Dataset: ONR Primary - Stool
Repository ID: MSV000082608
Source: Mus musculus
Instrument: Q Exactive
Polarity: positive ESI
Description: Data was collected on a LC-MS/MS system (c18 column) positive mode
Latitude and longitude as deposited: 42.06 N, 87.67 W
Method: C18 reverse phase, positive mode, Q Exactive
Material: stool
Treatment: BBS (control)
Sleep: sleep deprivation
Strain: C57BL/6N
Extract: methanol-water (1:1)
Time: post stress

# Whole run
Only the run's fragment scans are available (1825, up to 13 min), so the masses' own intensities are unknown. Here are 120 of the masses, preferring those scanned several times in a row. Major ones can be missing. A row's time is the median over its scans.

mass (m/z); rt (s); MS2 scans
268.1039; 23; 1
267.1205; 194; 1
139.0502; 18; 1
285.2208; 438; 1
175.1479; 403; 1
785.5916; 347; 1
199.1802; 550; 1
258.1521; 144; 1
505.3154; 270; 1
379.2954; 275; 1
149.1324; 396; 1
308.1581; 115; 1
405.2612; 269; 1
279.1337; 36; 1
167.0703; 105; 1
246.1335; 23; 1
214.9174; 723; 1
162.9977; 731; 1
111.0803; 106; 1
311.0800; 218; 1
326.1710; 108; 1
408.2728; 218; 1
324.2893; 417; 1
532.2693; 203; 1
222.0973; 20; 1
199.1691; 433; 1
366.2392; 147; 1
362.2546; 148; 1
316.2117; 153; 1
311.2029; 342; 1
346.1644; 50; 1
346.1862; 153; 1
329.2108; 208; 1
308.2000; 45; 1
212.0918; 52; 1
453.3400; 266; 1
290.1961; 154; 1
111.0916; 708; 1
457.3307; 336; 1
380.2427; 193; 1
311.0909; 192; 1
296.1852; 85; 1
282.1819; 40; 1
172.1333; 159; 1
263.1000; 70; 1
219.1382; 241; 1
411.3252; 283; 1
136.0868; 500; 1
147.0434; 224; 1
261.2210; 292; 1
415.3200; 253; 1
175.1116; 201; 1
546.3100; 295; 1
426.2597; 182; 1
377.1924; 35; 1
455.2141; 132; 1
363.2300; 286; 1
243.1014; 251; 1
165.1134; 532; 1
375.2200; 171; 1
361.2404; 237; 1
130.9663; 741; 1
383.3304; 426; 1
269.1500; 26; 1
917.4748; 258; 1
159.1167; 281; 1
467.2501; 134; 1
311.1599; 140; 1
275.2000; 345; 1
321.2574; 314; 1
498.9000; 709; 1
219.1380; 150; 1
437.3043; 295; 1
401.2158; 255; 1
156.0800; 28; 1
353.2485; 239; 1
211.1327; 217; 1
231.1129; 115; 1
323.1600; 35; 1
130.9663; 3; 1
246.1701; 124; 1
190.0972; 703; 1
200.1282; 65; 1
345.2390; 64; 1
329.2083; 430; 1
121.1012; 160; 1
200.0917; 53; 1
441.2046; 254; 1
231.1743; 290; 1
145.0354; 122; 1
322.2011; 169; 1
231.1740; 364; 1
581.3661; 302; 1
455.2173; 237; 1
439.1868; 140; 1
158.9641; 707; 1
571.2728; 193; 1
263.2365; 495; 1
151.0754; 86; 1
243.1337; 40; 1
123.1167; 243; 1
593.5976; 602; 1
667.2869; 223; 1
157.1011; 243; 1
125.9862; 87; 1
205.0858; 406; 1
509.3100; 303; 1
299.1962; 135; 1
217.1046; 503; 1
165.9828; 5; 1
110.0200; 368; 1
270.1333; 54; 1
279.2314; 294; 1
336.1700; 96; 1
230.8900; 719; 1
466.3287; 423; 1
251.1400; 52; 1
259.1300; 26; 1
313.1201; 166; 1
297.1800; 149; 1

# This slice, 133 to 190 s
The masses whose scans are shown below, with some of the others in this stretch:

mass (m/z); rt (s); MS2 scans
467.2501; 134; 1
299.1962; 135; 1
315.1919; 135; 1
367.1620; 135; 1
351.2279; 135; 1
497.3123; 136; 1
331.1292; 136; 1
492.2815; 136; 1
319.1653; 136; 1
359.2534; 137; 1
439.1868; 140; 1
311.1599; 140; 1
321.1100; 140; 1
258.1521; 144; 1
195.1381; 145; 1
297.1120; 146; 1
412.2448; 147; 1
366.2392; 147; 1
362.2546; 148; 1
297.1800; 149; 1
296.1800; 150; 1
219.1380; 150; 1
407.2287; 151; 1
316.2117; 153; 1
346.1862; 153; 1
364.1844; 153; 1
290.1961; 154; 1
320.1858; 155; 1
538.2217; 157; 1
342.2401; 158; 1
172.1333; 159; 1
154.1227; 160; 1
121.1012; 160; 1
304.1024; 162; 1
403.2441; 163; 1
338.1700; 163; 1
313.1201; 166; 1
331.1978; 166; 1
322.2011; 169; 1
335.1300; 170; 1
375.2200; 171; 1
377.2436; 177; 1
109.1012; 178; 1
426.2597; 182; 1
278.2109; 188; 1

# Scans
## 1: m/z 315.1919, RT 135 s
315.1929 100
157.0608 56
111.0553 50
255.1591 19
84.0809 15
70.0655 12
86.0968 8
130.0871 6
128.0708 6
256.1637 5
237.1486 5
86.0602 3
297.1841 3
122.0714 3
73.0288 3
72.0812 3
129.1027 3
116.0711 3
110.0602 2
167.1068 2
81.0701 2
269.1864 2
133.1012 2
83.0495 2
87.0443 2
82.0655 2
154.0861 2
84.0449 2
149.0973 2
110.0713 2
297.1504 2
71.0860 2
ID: Small ions: 157.0608 C6H9N2O3+, 128.0708 C6H10NO2+, 111.0553 C5H7N2O+, 86.0968 C5H12N+, 86.0602 C4H8NO+, 84.0809 C5H10N+, 70.0655 C4H8N+. Possible markers: 84.0809 (lysine or pipecolate immonium), 70.0655 (proline immonium). Formula: undetermined. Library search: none.

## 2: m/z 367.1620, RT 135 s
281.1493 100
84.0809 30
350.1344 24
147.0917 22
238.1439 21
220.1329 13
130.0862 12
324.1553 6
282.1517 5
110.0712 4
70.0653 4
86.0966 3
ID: Best ion formula, uncertain: C16H23N4O6+. A better scan would help confirm this.
Fragment ions:
- m/z 350.1344 C16H20N3O6+
- m/z 324.1553 C15H22N3O5+
- m/z 281.1493 C14H21N2O4+
- m/z 238.1439 C13H20NO3+
- m/z 220.1329 C13H18NO2+
- m/z 147.0917 C9H11N2+
- m/z 130.0862 C6H12NO2+
- m/z 110.0712 C5H8N3+
- m/z 84.0809 C5H10N+

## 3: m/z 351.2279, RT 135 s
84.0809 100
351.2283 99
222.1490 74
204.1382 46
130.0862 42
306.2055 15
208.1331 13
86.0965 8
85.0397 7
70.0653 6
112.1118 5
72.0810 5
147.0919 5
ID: Ranked ion formulas (unconfirmed): C19H31N2O4+ 0.77. Top candidate: [M+H]+ of C19H30N2O4. Assuming C19H31N2O4+: assigned ions: 306.2055 C18H28NO3+, 222.1490 C13H20NO2+, 208.1331 C12H18NO2+, 204.1382 C13H18NO+, 147.0919 C9H11N2+, 130.0862 C6H12NO2+, 112.1118 C7H14N+, 86.0965 C5H12N+, 85.0397 C3H5N2O+, 84.0809 C5H10N+, 72.0810 C4H10N+, 70.0653 C4H8N+. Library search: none.

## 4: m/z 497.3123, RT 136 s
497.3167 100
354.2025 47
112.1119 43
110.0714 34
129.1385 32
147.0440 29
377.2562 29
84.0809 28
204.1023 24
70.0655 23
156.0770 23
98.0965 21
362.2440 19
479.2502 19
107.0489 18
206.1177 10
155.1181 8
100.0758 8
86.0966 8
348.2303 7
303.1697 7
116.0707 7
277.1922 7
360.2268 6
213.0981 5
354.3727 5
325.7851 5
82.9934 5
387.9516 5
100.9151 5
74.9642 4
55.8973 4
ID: Small ions: 155.1181 C8H15N2O+, 129.1385 C7H17N2+, 116.0707 C5H10NO2+, 112.1119 C7H14N+, 100.0758 C5H10NO+, 98.0965 C6H12N+, 86.0966 C5H12N+, 84.0809 C5H10N+, 70.0655 C4H8N+. Possible markers: 86.0966 (leucine or isoleucine immonium), 84.0809 (lysine or pipecolate immonium), 70.0655 (proline immonium). Formula: undetermined. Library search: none.

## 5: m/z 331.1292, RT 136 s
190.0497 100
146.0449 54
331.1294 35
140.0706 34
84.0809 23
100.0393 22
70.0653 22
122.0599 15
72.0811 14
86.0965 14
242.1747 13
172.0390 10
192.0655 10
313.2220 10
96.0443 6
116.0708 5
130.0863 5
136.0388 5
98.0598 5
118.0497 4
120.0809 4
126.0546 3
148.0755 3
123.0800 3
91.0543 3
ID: Small ions: 140.0706 C7H10NO2+, 130.0863 C6H12NO2+, 122.0599 C7H8NO+, 116.0708 C5H10NO2+, 100.0393 C4H6NO2+, 96.0443 C5H6NO+, 86.0965 C5H12N+, 84.0809 C5H10N+, 72.0811 C4H10N+, 70.0653 C4H8N+. Possible markers: 84.0809 (lysine or pipecolate immonium), 70.0653 (proline immonium). Ranked ion formulas (unconfirmed): C17H19N2O5+ 0.31. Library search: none.

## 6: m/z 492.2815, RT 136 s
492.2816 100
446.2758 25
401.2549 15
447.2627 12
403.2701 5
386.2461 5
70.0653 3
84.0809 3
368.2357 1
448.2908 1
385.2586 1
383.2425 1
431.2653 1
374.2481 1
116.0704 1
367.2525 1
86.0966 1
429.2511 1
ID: C24H38N5O6+; most likely C24H37N5O6 as [M+H]+. No structure assigned.
Ranked candidates for C24H37N5O6 [M+H]+:
- O=COCN1CCCN2CCN(CC(=O)O)CCCN(CC1)CC(Cc1ccc([N+](=O)[O-])cc1)C2 0.35
- not listed 0.65
Fragment ions:
- m/z 492.2816 C24H38N5O6+ (precursor)
- m/z 448.2908 C23H38N5O4+
- m/z 446.2758 C23H36N5O4+
- m/z 431.2653 C23H35N4O4+
- m/z 403.2701 C22H35N4O3+
- m/z 401.2549 C22H33N4O3+
- m/z 84.0809 C5H10N+
- m/z 70.0653 C4H8N+

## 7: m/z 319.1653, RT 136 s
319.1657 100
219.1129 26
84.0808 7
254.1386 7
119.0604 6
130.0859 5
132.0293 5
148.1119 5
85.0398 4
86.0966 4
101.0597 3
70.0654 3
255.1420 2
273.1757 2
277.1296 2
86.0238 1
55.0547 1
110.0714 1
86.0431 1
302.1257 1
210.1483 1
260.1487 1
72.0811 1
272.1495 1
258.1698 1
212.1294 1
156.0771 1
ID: Best ion formula, uncertain: C17H23N2O4+. A better scan would help confirm this.
Fragment ions:
- m/z 319.1657 C17H23N2O4+ (precursor)
- m/z 254.1386 C13H20NO4+
- m/z 219.1129 C12H15N2O2+
- m/z 210.1483 C12H20NO2+
- m/z 148.1119 C10H14N+
- m/z 132.0293 C4H6NO4+
- m/z 130.0859 C6H12NO2+
- m/z 119.0604 C7H7N2+
- m/z 101.0597 C5H9O2+
- m/z 86.0966 C5H12N+
- m/z 86.0238 C3H4NO2+
- m/z 85.0398 C3H5N2O+
- m/z 84.0808 C5H10N+
- m/z 72.0811 C4H10N+
- m/z 70.0654 C4H8N+
- m/z 55.0547 C4H7+

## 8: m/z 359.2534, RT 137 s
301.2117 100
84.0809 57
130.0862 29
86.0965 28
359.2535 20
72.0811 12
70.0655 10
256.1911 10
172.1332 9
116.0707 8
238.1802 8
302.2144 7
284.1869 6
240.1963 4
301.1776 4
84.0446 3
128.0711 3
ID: C18H35N2O5+; most likely C18H34N2O5 as [M+H]+. No structure assigned.
Fragment ions:
- m/z 359.2535 C18H35N2O5+ (precursor)
- m/z 301.2117 C15H29N2O4+
- m/z 284.1869 C15H26NO4+
- m/z 256.1911 C14H26NO3+
- m/z 240.1963 C14H26NO2+
- m/z 238.1802 C14H24NO2+
- m/z 172.1332 C9H18NO2+
- m/z 130.0862 C6H12NO2+
- m/z 116.0707 C5H10NO2+
- m/z 86.0965 C5H12N+
- m/z 84.0809 C5H10N+
- m/z 72.0811 C4H10N+
- m/z 70.0655 C4H8N+

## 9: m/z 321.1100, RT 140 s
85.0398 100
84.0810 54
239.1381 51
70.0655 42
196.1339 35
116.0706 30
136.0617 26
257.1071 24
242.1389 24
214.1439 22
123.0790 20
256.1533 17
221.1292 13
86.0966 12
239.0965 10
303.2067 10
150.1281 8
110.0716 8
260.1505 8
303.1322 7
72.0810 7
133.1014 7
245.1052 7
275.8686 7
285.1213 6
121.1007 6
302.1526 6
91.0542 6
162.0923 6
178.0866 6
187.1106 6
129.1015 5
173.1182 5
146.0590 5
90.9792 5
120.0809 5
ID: Small ions: 150.1281 C10H16N+, 136.0617 C5H6N5+, 133.1014 C10H13+, 121.1007 C9H13+, 120.0809 C8H10N+, 116.0706 C5H10NO2+, 91.0542 C7H7+, 86.0966 C5H12N+, 85.0398 C3H5N2O+, 84.0810 C5H10N+, 72.0810 C4H10N+, 70.0655 C4H8N+. Possible markers: 136.0617 (protonated adenine), 84.0810 (lysine or pipecolate immonium), 70.0655 (proline immonium). Formula: undetermined. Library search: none.

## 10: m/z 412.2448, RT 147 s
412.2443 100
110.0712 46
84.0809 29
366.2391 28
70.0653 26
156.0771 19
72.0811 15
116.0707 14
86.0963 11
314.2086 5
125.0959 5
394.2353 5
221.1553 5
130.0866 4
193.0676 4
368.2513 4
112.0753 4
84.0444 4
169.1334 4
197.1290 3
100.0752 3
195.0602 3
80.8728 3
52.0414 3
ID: Precursor loses H2O to 394.2353, CH2O2 to 366.2391. Ranked ion formulas (unconfirmed): C20H34N3O6+ 0.58. Top candidate: [M+H]+ of C20H33N3O6. Assuming C20H34N3O6+: assigned product ions: 394.2353 C20H32N3O5+, 366.2391 C19H32N3O4+, 197.1290 C10H17N2O2+, 195.0602 C5H11N2O6+, 169.1334 C9H17N2O+, 156.0771 C6H10N3O2+, 130.0866 C6H12NO2+, 125.0959 C8H13O+, 116.0707 C5H10NO2+, 110.0712 C5H8N3+, 100.0752 C5H10NO+, 86.0963 C5H12N+, 84.0809 C5H10N+, 84.0444 C4H6NO+, 72.0811 C4H10N+, 70.0653 C4H8N+. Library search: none.

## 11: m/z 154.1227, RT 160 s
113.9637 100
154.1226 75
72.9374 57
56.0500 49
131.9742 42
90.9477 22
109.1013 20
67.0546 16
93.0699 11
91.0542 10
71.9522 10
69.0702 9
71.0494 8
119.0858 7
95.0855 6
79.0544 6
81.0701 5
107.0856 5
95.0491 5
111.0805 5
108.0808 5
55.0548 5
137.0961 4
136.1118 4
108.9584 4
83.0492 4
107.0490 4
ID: The ion is C9H16NO+. Some main peaks are unassigned, so the spectrum may be mixed.

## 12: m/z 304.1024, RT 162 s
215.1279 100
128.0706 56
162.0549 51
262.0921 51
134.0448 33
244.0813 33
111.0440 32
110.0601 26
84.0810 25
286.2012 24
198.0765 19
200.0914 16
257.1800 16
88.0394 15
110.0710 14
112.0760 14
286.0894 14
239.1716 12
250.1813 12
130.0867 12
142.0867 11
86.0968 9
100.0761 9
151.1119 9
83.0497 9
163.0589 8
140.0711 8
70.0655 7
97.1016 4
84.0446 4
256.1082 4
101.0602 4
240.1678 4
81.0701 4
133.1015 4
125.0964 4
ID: Best ion formula, uncertain: C12H18NO8+.
Fragment ions:
- m/z 262.0921 C10H16NO7+
- m/z 244.0813 C10H14NO6+
- m/z 200.0914 C9H14NO4+
- m/z 198.0765 C9H12NO4+
- m/z 162.0549 C9H8NO2+
- m/z 151.1119 C10H15O+
- m/z 142.0867 C7H12NO2+
- m/z 140.0711 C7H10NO2+
- m/z 134.0448 C4H8NO4+
- m/z 133.1015 C10H13+
- m/z 130.0867 C6H12NO2+
- m/z 128.0706 C6H10NO2+
- m/z 125.0964 C8H13O+
- m/z 112.0760 C6H10NO+
- m/z 111.0440 C6H7O2+
- m/z 110.0601 C6H8NO+
- m/z 101.0602 C5H9O2+
- m/z 100.0761 C5H10NO+
- m/z 97.1016 C7H13+
- m/z 88.0394 C3H6NO2+
- m/z 86.0968 C5H12N+
- m/z 84.0810 C5H10N+
- m/z 84.0446 C4H6NO+
- m/z 83.0497 C5H7O+
- m/z 81.0701 C6H9+
- m/z 70.0655 C4H8N+

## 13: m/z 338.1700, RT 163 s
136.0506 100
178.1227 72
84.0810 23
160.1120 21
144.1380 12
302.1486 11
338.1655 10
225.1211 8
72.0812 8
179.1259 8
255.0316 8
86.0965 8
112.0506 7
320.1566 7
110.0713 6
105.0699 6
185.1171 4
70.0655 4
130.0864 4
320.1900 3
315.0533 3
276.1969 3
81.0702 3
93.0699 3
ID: Best ion formula, uncertain: C16H24N3O5+.
Fragment ions:
- m/z 302.1486 C16H20N3O3+
- m/z 178.1227 C11H16NO+
- m/z 160.1120 C11H14N+
- m/z 144.1380 C8H18NO+
- m/z 136.0506 C6H6N3O+
- m/z 112.0506 C4H6N3O+
- m/z 110.0713 C5H8N3+
- m/z 105.0699 C8H9+
- m/z 86.0965 C5H12N+
- m/z 84.0810 C5H10N+
- m/z 72.0812 C4H10N+

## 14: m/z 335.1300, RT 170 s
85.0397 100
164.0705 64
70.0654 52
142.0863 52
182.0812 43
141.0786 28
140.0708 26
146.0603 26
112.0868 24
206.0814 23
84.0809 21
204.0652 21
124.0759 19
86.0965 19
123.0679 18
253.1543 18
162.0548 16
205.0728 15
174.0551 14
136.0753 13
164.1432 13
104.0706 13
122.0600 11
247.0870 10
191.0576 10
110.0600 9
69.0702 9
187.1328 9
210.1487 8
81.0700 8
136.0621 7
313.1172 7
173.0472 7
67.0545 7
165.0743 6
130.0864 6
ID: Small ions: 130.0864 C6H12NO2+, 124.0759 C7H10NO+, 122.0600 C7H8NO+, 112.0868 C5H10N3+, 110.0600 C6H8NO+, 104.0706 C4H10NO2+, 86.0965 C5H12N+, 85.0397 C3H5N2O+, 84.0809 C5H10N+, 81.0700 C6H9+, 70.0654 C4H8N+, 69.0702 C5H9+, 67.0545 C5H7+. Possible markers: 86.0965 (leucine or isoleucine immonium), 84.0809 (lysine or pipecolate immonium), 70.0654 (proline immonium). Formula: undetermined. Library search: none.

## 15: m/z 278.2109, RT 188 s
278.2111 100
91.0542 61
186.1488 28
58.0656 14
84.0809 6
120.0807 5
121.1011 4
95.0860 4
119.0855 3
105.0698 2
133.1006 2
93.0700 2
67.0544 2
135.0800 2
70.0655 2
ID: C17H28NO2+; most likely C17H28NO2 as [M]+. No structure assigned. Likely class: Benzene and substituted derivatives.
Ranked candidates for C17H28NO2 [M]+:
- C[N+](C)(CCCCCCCC(=O)O)Cc1ccccc1 (in silico) 0.24
- not listed 0.76
Fragment ions:
- m/z 278.2111 C17H28NO2+ (precursor)
- m/z 186.1488 C10H20NO2+
- m/z 121.1011 C9H13+
- m/z 120.0807 C8H10N+
- m/z 119.0855 C9H11+
- m/z 105.0698 C8H9+
- m/z 95.0860 C7H11+
- m/z 91.0542 C7H7+
- m/z 84.0809 C5H10N+
- m/z 58.0656 C3H8N+

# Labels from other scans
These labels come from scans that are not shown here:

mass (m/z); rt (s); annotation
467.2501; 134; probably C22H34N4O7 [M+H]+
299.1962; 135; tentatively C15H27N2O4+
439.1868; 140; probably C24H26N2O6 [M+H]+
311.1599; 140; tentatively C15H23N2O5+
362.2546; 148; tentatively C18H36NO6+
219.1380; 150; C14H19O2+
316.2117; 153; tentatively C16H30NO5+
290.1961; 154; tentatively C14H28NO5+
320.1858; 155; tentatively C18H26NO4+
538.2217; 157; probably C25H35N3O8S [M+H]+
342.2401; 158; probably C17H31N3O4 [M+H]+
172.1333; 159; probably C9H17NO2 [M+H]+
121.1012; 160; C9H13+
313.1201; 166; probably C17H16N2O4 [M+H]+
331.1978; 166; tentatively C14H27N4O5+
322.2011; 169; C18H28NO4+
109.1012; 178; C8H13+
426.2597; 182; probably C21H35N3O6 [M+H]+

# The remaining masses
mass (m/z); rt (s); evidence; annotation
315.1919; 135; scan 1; not assigned
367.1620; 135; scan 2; tentatively C16H23N4O6+
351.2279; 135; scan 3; not assigned
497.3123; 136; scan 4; not assigned
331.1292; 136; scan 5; not assigned
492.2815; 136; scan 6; probably C24H37N5O6 [M+H]+
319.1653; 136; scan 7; tentatively C17H23N2O4+
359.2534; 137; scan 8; probably C18H34N2O5 [M+H]+
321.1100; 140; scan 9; not assigned
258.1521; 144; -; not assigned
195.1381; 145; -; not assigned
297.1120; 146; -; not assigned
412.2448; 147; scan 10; not assigned
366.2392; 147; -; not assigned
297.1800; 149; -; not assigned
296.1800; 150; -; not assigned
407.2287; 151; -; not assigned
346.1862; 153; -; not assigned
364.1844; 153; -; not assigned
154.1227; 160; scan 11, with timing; probably [M+H-H2O]+ of the molecule that gives 172.1333 (C9H17NO2)
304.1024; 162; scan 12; tentatively C12H18NO8+
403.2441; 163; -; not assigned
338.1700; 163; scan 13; tentatively C16H24N3O5+
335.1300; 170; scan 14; not assigned
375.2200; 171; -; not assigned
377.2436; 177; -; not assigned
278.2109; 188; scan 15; probably C17H28NO2 [M]+

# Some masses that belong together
- At 159 s, 2 masses probably come from one molecule, C9H17NO2: 172.1333 [M+H]+ and 154.1227 [M+H-H2O]+.